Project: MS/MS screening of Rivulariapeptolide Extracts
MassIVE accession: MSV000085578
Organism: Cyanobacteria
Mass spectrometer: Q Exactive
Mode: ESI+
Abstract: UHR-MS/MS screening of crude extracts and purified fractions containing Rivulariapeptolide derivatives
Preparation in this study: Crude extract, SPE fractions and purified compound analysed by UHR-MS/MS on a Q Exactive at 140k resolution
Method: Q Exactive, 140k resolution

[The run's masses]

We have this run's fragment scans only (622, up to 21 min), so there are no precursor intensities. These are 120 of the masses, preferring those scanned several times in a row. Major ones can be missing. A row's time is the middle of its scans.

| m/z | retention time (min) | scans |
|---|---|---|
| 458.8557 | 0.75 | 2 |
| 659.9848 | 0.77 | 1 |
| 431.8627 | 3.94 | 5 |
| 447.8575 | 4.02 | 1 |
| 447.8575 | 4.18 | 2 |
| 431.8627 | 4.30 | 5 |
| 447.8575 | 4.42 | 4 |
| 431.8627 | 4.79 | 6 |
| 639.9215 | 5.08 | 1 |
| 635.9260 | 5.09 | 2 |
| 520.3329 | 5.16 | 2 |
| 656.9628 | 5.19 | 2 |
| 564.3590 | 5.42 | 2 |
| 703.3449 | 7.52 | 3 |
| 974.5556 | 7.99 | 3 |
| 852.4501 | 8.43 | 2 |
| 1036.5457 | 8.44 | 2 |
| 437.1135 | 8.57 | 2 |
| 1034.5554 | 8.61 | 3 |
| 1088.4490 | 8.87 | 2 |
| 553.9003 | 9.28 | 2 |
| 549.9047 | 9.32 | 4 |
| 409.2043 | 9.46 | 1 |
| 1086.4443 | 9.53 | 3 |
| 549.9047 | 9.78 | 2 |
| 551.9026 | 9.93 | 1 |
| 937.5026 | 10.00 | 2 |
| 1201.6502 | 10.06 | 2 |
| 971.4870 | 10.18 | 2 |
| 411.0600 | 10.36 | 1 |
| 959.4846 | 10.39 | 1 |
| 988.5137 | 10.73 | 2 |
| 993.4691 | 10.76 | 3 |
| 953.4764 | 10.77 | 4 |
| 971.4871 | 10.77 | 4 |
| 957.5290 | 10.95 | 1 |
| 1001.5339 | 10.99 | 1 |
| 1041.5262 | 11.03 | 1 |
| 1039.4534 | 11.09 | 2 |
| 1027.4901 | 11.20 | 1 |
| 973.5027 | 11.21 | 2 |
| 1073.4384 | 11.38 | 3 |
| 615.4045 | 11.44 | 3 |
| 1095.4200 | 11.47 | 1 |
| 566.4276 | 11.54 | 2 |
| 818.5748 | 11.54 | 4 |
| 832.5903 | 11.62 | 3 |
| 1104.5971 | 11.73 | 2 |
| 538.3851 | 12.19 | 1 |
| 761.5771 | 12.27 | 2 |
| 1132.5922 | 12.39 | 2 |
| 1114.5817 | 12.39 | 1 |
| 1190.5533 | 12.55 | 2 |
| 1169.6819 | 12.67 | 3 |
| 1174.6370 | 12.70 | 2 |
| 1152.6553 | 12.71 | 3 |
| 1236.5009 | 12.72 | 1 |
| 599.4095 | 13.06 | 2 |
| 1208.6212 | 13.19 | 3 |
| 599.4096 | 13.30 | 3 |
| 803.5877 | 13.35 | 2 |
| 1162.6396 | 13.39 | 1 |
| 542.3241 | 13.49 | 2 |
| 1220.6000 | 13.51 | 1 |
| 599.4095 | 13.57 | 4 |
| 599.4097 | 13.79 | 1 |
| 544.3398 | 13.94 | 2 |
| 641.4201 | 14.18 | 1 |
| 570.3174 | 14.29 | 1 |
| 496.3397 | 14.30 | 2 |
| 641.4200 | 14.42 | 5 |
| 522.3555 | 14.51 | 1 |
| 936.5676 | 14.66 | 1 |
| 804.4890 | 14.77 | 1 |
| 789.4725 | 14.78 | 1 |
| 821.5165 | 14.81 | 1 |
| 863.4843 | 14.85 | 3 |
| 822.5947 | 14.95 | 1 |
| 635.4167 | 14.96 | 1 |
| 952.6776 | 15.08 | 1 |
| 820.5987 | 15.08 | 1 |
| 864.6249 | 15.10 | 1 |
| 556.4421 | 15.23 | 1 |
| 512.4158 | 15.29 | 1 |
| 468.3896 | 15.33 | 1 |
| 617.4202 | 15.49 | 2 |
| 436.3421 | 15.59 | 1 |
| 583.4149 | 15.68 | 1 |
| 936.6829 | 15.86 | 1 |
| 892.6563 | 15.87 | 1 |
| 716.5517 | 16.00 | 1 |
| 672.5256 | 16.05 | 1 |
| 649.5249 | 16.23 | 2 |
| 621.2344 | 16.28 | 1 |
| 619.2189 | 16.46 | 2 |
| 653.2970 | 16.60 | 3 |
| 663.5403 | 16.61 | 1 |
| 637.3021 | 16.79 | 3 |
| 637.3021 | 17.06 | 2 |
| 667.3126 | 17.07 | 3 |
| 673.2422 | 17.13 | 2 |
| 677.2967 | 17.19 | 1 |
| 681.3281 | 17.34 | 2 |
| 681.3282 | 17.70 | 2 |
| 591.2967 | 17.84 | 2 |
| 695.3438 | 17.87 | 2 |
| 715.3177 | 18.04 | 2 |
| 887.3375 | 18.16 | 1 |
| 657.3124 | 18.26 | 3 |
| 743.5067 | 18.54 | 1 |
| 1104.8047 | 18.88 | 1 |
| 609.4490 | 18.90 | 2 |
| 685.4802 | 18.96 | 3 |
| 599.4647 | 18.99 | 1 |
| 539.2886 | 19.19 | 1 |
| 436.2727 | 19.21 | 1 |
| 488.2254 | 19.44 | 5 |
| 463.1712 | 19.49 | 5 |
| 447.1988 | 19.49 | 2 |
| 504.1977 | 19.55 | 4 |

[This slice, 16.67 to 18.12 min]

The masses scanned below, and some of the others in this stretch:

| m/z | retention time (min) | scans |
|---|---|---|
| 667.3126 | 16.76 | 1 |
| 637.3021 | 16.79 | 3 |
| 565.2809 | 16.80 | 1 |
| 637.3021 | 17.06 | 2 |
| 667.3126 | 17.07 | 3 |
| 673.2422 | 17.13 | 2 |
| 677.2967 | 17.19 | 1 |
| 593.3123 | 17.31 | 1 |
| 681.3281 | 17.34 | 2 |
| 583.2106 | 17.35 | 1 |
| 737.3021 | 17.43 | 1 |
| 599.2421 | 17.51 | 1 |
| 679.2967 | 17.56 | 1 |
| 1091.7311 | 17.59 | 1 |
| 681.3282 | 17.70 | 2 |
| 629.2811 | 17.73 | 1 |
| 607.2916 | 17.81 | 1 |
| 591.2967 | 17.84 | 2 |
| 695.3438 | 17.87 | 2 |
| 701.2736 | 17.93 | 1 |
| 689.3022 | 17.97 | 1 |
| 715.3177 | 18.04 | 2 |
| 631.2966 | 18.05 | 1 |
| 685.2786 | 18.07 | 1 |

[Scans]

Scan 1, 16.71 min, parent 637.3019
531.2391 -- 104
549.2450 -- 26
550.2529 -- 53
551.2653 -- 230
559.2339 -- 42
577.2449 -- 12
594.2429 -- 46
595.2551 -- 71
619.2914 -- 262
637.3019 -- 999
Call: C37H41N4O6+; most likely C37H40N4O6 as [M+H]+. No structure assigned.
Annotated peaks:
  531.2391: C33H31N4O3+ loss of C4H10O3
  551.2653: C33H35N4O4+ loss of C4H6O2
  559.2339: C34H31N4O4+
  577.2449: C34H33N4O5+ loss of C3H8O
  595.2551: C34H35N4O6+ loss of C3H6
  619.2914: C37H39N4O5+ loss of H2O
  637.3019: precursor

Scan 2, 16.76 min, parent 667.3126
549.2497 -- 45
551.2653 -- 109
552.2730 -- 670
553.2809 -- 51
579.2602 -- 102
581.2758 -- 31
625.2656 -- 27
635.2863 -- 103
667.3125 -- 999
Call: C38H43N4O7+; most likely C38H42N4O7 as [M+H]+. No structure assigned.
Annotated peaks:
  549.2497: C33H33N4O4+ loss of C5H10O3
  551.2653: C33H35N4O4+ loss of C5H8O3
  552.2730: C33H36N4O4+•
  553.2809: C33H37N4O4+ loss of C5H6O3
  579.2602: C34H35N4O5+ loss of C4H8O2
  581.2758: C34H37N4O5+ loss of C4H6O2
  625.2656: C35H37N4O7+ loss of C3H6
  635.2863: C37H39N4O6+ loss of CH4O
  667.3125: precursor

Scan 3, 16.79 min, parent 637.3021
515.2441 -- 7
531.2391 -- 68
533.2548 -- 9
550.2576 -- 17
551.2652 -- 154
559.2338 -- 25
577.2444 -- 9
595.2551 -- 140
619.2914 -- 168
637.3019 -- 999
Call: C37H41N4O6+; most likely C37H40N4O6 as [M+H]+. No structure assigned. Class: Tetrapyrroles and derivatives.
Annotated peaks:
  531.2391: C33H31N4O3+ loss of C4H10O3
  533.2548: C33H33N4O3+ loss of C4H8O3
  551.2652: C33H35N4O4+ loss of C4H6O2
  559.2338: C34H31N4O4+
  577.2444: C34H33N4O5+ loss of C3H8O
  595.2551: C34H35N4O6+ loss of C3H6
  619.2914: C37H39N4O5+ loss of H2O
  637.3019: precursor

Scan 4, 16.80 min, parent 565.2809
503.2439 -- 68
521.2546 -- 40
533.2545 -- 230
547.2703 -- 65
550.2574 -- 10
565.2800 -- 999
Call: Tentative composition C34H37N4O4+. Class: Tetrapyrroles and derivatives.
Annotated peaks:
  503.2439: C32H31N4O2+ loss of C2H6O2
  521.2546: C32H33N4O3+ loss of C2H4O
  533.2545: C33H33N4O3+ loss of CH4O
  547.2703: C34H35N4O3+ loss of H2O
  565.2800: precursor
Candidates for C34H36N4O4 [M+H]+, with the chance of each:
  C=Cc1c2[nH]c(c1C)C=C1NC(=C3c4[nH]c(c(C)c4C(=O)C3C(=O)OC)C=c3[nH]c(c(C)c3C)=C2)C(CCC=O)C1C: 0.20
  C=Cc1c(C)c2cc3nc(c4c5nc(cc6[nH]c(cc1[nH]2)c(C)c6CC)C(C)=C5COC4=O)C(CCC(=O)OC)C3C: 0.06
  none of these: 0.74

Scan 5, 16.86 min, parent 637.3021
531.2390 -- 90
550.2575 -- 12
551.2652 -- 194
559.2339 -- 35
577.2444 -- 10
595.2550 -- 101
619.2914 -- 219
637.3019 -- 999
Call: C37H41N4O6+; most likely C37H40N4O6 as [M+H]+. No structure assigned. Class: Tetrapyrroles and derivatives.
Annotated peaks:
  531.2390: C33H31N4O3+ loss of C4H10O3
  551.2652: C33H35N4O4+ loss of C4H6O2
  559.2339: C34H31N4O4+
  577.2444: C34H33N4O5+ loss of C3H8O
  595.2550: C34H35N4O6+ loss of C3H6
  619.2914: C37H39N4O5+ loss of H2O
  637.3019: precursor

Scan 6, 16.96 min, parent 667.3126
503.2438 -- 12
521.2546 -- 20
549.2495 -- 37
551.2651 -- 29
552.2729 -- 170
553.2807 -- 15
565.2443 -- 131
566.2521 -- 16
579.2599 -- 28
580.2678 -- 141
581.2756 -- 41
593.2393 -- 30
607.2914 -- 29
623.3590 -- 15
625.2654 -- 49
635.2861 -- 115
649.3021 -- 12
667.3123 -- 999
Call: C38H43N4O7+; most likely C38H42N4O7 as [M+H]+. No structure assigned. A better scan would help confirm this.
Annotated peaks:
  521.2546: C32H33N4O3+ loss of C6H10O4
  549.2495: C33H33N4O4+ loss of C5H10O3
  551.2651: C33H35N4O4+ loss of C5H8O3
  552.2729: C33H36N4O4+•
  553.2807: C33H37N4O4+ loss of C5H6O3
  565.2443: C33H33N4O5+ loss of C5H10O2
  579.2599: C34H35N4O5+ loss of C4H8O2
  580.2678: C34H36N4O5+•
  581.2756: C34H37N4O5+ loss of C4H6O2
  593.2393: C34H33N4O6+ loss of C4H10O
  607.2914: C36H39N4O5+ loss of C2H4O2
  625.2654: C35H37N4O7+ loss of C3H6
  635.2861: C37H39N4O6+ loss of CH4O
  649.3021: C38H41N4O6+ loss of H2O
  667.3123: precursor

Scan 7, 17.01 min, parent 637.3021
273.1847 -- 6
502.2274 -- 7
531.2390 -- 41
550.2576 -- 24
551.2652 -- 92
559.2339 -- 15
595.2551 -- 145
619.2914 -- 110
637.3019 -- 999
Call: C37H41N4O6+; most likely C37H40N4O6 as [M+H]+. No structure assigned.
Annotated peaks:
  273.1847: C18H25O2+
  502.2274: C36H28N3+
  531.2390: C33H31N4O3+ loss of C4H10O3
  551.2652: C33H35N4O4+ loss of C4H6O2
  559.2339: C34H31N4O4+
  595.2551: C34H35N4O6+ loss of C3H6
  619.2914: C37H39N4O5+ loss of H2O
  637.3019: precursor

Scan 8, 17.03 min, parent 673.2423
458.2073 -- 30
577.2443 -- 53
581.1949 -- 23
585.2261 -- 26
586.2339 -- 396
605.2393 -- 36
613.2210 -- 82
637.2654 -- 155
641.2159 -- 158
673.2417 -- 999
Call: Precursor loses CH4O to 641.2159, HCl to 637.2654, C2H4O2 to 613.2210.

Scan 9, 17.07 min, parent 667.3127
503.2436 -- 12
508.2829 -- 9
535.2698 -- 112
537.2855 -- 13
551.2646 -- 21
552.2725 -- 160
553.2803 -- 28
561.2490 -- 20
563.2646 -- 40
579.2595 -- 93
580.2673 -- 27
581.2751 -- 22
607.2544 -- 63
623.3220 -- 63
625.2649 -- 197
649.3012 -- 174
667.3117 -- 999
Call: C38H43N4O7+; most likely C38H42N4O7 as [M+H]+. No structure assigned.
Annotated peaks:
  551.2646: C33H35N4O4+ loss of C5H8O3
  552.2725: C33H36N4O4+•
  553.2803: C33H37N4O4+ loss of C5H6O3
  561.2490: C34H33N4O4+ loss of C4H10O3
  563.2646: C34H35N4O4+ loss of C4H8O3
  579.2595: C34H35N4O5+ loss of C4H8O2
  580.2673: C34H36N4O5+•
  581.2751: C34H37N4O5+ loss of C4H6O2
  607.2544: C35H35N4O6+ loss of C3H8O
  623.3220: C37H43N4O5+ loss of CO2
  625.2649: C35H37N4O7+ loss of C3H6
  649.3012: C38H41N4O6+ loss of H2O
  667.3117: precursor

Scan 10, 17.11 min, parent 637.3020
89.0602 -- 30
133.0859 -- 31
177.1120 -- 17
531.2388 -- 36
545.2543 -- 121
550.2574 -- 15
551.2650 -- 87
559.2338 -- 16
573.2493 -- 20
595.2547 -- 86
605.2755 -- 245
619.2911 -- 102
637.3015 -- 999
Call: C37H41N4O6+; most likely C37H40N4O6 as [M+H]+. No structure assigned.
Annotated peaks:
  531.2388: C33H31N4O3+ loss of C4H10O3
  545.2543: C34H33N4O3+ loss of C3H8O3
  551.2650: C33H35N4O4+ loss of C4H6O2
  559.2338: C34H31N4O4+
  573.2493: C35H33N4O4+
  595.2547: C34H35N4O6+ loss of C3H6
  605.2755: C36H37N4O5+ loss of CH4O
  619.2911: C37H39N4O5+ loss of H2O
  637.3015: precursor

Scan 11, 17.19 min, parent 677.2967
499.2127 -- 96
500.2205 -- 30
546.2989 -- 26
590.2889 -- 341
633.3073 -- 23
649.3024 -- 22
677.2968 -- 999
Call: Candidate ion formulas, none certain: C26H49N2O18+, score 0.45.

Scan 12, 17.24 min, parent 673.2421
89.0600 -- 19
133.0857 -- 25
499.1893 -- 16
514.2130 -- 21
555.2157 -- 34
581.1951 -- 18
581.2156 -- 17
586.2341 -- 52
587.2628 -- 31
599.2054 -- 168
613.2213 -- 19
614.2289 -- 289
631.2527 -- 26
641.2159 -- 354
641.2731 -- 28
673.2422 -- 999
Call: Precursor loses CH4O to 641.2159. Fragments with one fitting formula: 133.0857 C6H13O3+, 89.0600 C4H9O2+.

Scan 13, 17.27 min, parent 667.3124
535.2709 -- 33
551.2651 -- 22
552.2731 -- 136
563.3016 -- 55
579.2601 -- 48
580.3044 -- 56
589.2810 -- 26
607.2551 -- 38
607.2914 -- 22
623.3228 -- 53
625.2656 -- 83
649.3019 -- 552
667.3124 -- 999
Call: C38H43N4O7+; most likely C38H42N4O7 as [M+H]+. No structure assigned.
Annotated peaks:
  535.2709: C33H35N4O3+ loss of C5H8O4
  551.2651: C33H35N4O4+ loss of C5H8O3
  552.2731: C33H36N4O4+•
  579.2601: C34H35N4O5+ loss of C4H8O2
  589.2810: C36H37N4O4+ loss of C2H6O3
  607.2551: C35H35N4O6+ loss of C3H8O
  607.2914: C36H39N4O5+ loss of C2H4O2
  623.3228: C37H43N4O5+ loss of CO2
  625.2656: C35H37N4O7+ loss of C3H6
  649.3019: C38H41N4O6+ loss of H2O
  667.3124: precursor

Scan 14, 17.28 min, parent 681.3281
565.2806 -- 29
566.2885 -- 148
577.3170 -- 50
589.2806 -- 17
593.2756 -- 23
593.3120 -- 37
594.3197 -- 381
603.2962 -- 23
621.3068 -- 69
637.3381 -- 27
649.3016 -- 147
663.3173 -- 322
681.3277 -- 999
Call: Precursor loses H2O to 663.3173, CH4O to 649.3016, C2H4O2 to 621.3068. Candidate ion formulas, none certain: C38H49O11+, score 0.61; C39H45N4O7+, score 0.17; C33H54NaO11S+, score 0.14. Top candidate: [M+H]+ of C38H48O11. Assuming C38H49O11+: assigned ions: 663.3173 C38H47O10+, 649.3016 C37H45O10+, 637.3381 C37H49O9+, 621.3068 C36H45O9+, 603.2962 C36H43O8+, 593.3120 C35H45O8+, 593.2756 C34H41O9+, 589.2806 C35H41O8+, 577.3170 C35H45O7+, 565.2806 C33H41O8+.

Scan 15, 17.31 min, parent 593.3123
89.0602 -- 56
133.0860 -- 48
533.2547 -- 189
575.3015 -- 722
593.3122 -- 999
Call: Precursor loses H2O to 575.3015. Candidate ion formulas, none certain: C35H45O8+, score 0.56; C23H49N2O15+, score 0.34. Assuming C35H45O8+: fragment formulas: 575.3015 C35H43O7+, 533.2547 C32H37O7+.

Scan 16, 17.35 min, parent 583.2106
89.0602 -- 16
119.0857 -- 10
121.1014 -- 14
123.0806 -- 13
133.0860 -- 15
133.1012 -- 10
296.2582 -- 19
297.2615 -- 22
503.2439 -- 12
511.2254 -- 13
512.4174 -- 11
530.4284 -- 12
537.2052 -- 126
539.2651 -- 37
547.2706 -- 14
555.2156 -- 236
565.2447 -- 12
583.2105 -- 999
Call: Precursor loses CO to 555.2156, CH2O2 to 537.2052. Fragments with one fitting formula: 133.0860 C6H13O3+, 123.0806 C8H11O+, 121.1014 C9H13+, 89.0602 C4H9O2+. Candidate ion formulas, none certain: C33H32ClN4O4+, score 0.10.

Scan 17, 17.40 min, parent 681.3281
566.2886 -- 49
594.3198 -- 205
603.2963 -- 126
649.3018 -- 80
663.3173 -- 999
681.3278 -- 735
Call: C39H45N4O7+; most likely C39H44N4O7 as [M+H]+. No structure assigned. A better scan would help confirm this.
Annotated peaks:
  594.3198: C36H42N4O4+•
  603.2963: C37H39N4O4+ loss of C2H6O3
  649.3018: C38H41N4O6+ loss of CH4O
  663.3173: C39H43N4O6+ loss of H2O
  681.3278: precursor

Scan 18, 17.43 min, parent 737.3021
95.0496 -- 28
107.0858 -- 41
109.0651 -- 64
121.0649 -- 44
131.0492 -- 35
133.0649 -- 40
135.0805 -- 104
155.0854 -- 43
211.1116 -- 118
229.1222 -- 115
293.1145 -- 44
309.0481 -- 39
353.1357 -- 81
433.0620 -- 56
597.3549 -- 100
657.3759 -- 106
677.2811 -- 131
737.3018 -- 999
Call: Tentative composition C36H49O16+.
Annotated peaks:
  95.0496: C6H7O+
  107.0858: C8H11+
  109.0651: C7H9O+
  121.0649: C8H9O+
  131.0492: C9H7O+
  133.0649: C9H9O+
  135.0805: C9H11O+
  155.0854: C12H11+
  211.1116: C15H15O+
  229.1222: C15H17O2+
  433.0620: C16H17O14+
  677.2811: C34H45O14+ loss of C2H4O2
  737.3018: precursor

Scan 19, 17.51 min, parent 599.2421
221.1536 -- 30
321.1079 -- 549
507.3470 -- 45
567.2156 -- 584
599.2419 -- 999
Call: Precursor loses CH4O to 567.2156. Candidate ion formulas, none certain: C31H39N2O8S+, score 0.28.

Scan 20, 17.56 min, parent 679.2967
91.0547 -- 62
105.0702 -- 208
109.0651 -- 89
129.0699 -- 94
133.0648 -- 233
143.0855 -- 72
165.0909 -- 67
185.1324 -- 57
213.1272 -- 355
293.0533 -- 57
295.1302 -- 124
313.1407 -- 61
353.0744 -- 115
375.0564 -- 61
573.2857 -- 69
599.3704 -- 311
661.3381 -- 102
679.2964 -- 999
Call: Fragments with one fitting formula: 143.0855 C11H11+, 129.0699 C10H9+, 109.0651 C7H9O+, 105.0702 C8H9+, 91.0547 C7H7+. Commonly read as 91.0547 (benzyl or tropylium), though other structures fit.

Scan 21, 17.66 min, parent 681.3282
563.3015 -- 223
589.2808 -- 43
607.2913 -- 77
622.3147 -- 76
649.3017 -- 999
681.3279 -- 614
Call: C39H45N4O7+; most likely C39H44N4O7 as [M+H]+. No structure assigned. Class: Tetrapyrroles and derivatives.
Annotated peaks:
  589.2808: C36H37N4O4+ loss of C3H8O3
  607.2913: C36H39N4O5+ loss of C3H6O2
  649.3017: C38H41N4O6+ loss of CH4O
  681.3279: precursor
Candidates for C39H44N4O7 [M+H]+, with the chance of each:
  C=Cc1c(C)c2cc3nc(c4c5nc(cc6[nH]c(cc1[nH]2)c(C)c6CC)C(C)=C5C(=O)OC4(OC)C(=O)OC)C(CCC(=O)OCCC)C3C (in silico): 0.11
  none of these: 0.89

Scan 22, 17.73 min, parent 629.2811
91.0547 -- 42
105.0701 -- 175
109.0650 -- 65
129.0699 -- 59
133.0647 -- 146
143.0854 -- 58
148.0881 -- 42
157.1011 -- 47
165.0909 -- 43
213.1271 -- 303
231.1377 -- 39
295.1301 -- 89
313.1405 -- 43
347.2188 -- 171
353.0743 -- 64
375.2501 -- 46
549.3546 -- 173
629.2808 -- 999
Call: Fragments with one fitting formula: 157.1011 C12H13+, 143.0854 C11H11+, 129.0699 C10H9+, 109.0650 C7H9O+, 105.0701 C8H9+, 91.0547 C7H7+.

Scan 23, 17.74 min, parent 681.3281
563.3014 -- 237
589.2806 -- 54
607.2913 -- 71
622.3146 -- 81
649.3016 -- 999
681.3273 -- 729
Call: C39H45N4O7+; most likely C39H44N4O7 as [M+H]+. No structure assigned.
Annotated peaks:
  589.2806: C36H37N4O4+ loss of C3H8O3
  607.2913: C36H39N4O5+ loss of C3H6O2
  649.3016: C38H41N4O6+ loss of CH4O
  681.3273: precursor
Candidates for C39H44N4O7 [M+H]+, with the chance of each:
  C=Cc1c(C)c2cc3nc(c4c5nc(cc6[nH]c(cc1[nH]2)c(C)c6CC)C(C)=C5C(=O)OC4(OC)C(=O)OC)C(CCC(=O)OCCC)C3C (in silico): 0.11
  none of these: 0.89

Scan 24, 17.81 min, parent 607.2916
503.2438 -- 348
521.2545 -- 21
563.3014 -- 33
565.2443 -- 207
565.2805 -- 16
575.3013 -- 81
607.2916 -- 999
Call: Precursor loses C3H6 to 565.2443. Candidate ion formulas, none certain: C23H47N2O16+, score 0.20; C36H39N4O5+, score 0.20; C35H43O9+, score 0.12.

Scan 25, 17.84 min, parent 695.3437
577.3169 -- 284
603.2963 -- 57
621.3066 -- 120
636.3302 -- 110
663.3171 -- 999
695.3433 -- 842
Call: Precursor loses CH4O to 663.3171. Candidate ion formulas, none certain: C39H51O11+, score 0.33.

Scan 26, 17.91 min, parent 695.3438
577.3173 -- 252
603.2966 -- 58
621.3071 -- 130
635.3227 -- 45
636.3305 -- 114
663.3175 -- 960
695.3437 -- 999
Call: Precursor loses CH4O to 663.3175. Candidate ion formulas, none certain: C39H51O11+, score 0.61; C40H47N4O7+, score 0.26. Top candidate: [M+H]+ of C39H50O11. Assuming C39H51O11+: fragments: 663.3175 C38H47O10+, 635.3227 C37H47O9+, 621.3071 C36H45O9+, 603.2966 C36H43O8+, 577.3173 C35H45O7+.

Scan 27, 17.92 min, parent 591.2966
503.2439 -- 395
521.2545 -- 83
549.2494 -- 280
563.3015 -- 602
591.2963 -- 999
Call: Precursor loses CO to 563.3015, C3H6 to 549.2494. Candidate ion formulas, none certain: C36H39N4O4+, score 0.29; C30H48NaO8S+, score 0.13; C35H43O8+, score 0.12.

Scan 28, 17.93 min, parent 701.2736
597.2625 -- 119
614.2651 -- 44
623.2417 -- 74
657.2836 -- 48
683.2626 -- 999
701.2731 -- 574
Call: Precursor loses H2O to 683.2626. Candidate ion formulas, none certain: C32H51ClNaO11S+, score 0.08.

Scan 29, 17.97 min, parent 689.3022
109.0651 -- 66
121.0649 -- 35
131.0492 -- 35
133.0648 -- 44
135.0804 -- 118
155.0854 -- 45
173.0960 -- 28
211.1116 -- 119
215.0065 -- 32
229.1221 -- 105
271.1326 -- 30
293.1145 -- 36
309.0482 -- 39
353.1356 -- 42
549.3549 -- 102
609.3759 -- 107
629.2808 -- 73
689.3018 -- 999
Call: Precursor loses C2H4O2 to 629.2808. Fragments with one fitting formula: 155.0854 C12H11+, 135.0804 C9H11O+, 121.0649 C8H9O+, 109.0651 C7H9O+.

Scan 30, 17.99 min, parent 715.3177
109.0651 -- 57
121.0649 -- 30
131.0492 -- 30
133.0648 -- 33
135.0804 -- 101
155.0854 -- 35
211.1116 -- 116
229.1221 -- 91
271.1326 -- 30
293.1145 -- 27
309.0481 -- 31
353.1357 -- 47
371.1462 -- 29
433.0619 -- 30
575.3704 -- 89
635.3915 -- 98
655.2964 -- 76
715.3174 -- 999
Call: Precursor loses C2H4O2 to 655.2964. Fragments with one fitting formula: 155.0854 C12H11+, 135.0804 C9H11O+, 121.0649 C8H9O+, 109.0651 C7H9O+.

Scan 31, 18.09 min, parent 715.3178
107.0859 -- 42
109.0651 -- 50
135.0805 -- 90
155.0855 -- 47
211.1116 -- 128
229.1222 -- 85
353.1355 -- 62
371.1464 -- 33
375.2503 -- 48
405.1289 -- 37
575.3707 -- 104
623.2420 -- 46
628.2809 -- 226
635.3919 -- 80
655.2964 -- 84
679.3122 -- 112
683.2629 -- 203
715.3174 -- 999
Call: Precursor loses C2H4O2 to 655.2964. Fragments with one fitting formula: 155.0855 C12H11+, 135.0805 C9H11O+, 109.0651 C7H9O+, 107.0859 C8H11+.

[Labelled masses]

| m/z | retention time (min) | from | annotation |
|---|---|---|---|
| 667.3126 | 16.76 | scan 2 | probably C38H42N4O7 [M+H]+ |
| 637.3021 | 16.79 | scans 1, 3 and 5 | probably C37H40N4O6 [M+H]+ |
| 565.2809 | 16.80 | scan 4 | tentatively C34H37N4O4+ |
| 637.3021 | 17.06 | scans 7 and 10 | probably C37H40N4O6 [M+H]+ |
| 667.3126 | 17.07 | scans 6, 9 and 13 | probably C38H42N4O7 [M+H]+ |
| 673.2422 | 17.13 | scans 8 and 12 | unknown |
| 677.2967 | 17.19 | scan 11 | unknown |
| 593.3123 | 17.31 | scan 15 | unknown |
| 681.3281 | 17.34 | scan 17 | probably C39H44N4O7 [M+H]+ |
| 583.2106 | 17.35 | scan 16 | unknown |
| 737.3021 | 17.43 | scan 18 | tentatively C36H49O16+ |
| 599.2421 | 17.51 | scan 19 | unknown |
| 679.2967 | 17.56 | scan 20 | unknown |
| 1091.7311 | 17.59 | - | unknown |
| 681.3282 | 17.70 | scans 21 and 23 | probably C39H44N4O7 [M+H]+ |
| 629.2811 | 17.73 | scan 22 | unknown |
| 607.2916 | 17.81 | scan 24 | unknown |
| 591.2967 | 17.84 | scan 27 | unknown |
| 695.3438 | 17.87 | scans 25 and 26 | unknown |
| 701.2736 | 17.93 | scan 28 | unknown |
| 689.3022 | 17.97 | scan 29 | unknown |
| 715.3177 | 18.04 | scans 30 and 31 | unknown |
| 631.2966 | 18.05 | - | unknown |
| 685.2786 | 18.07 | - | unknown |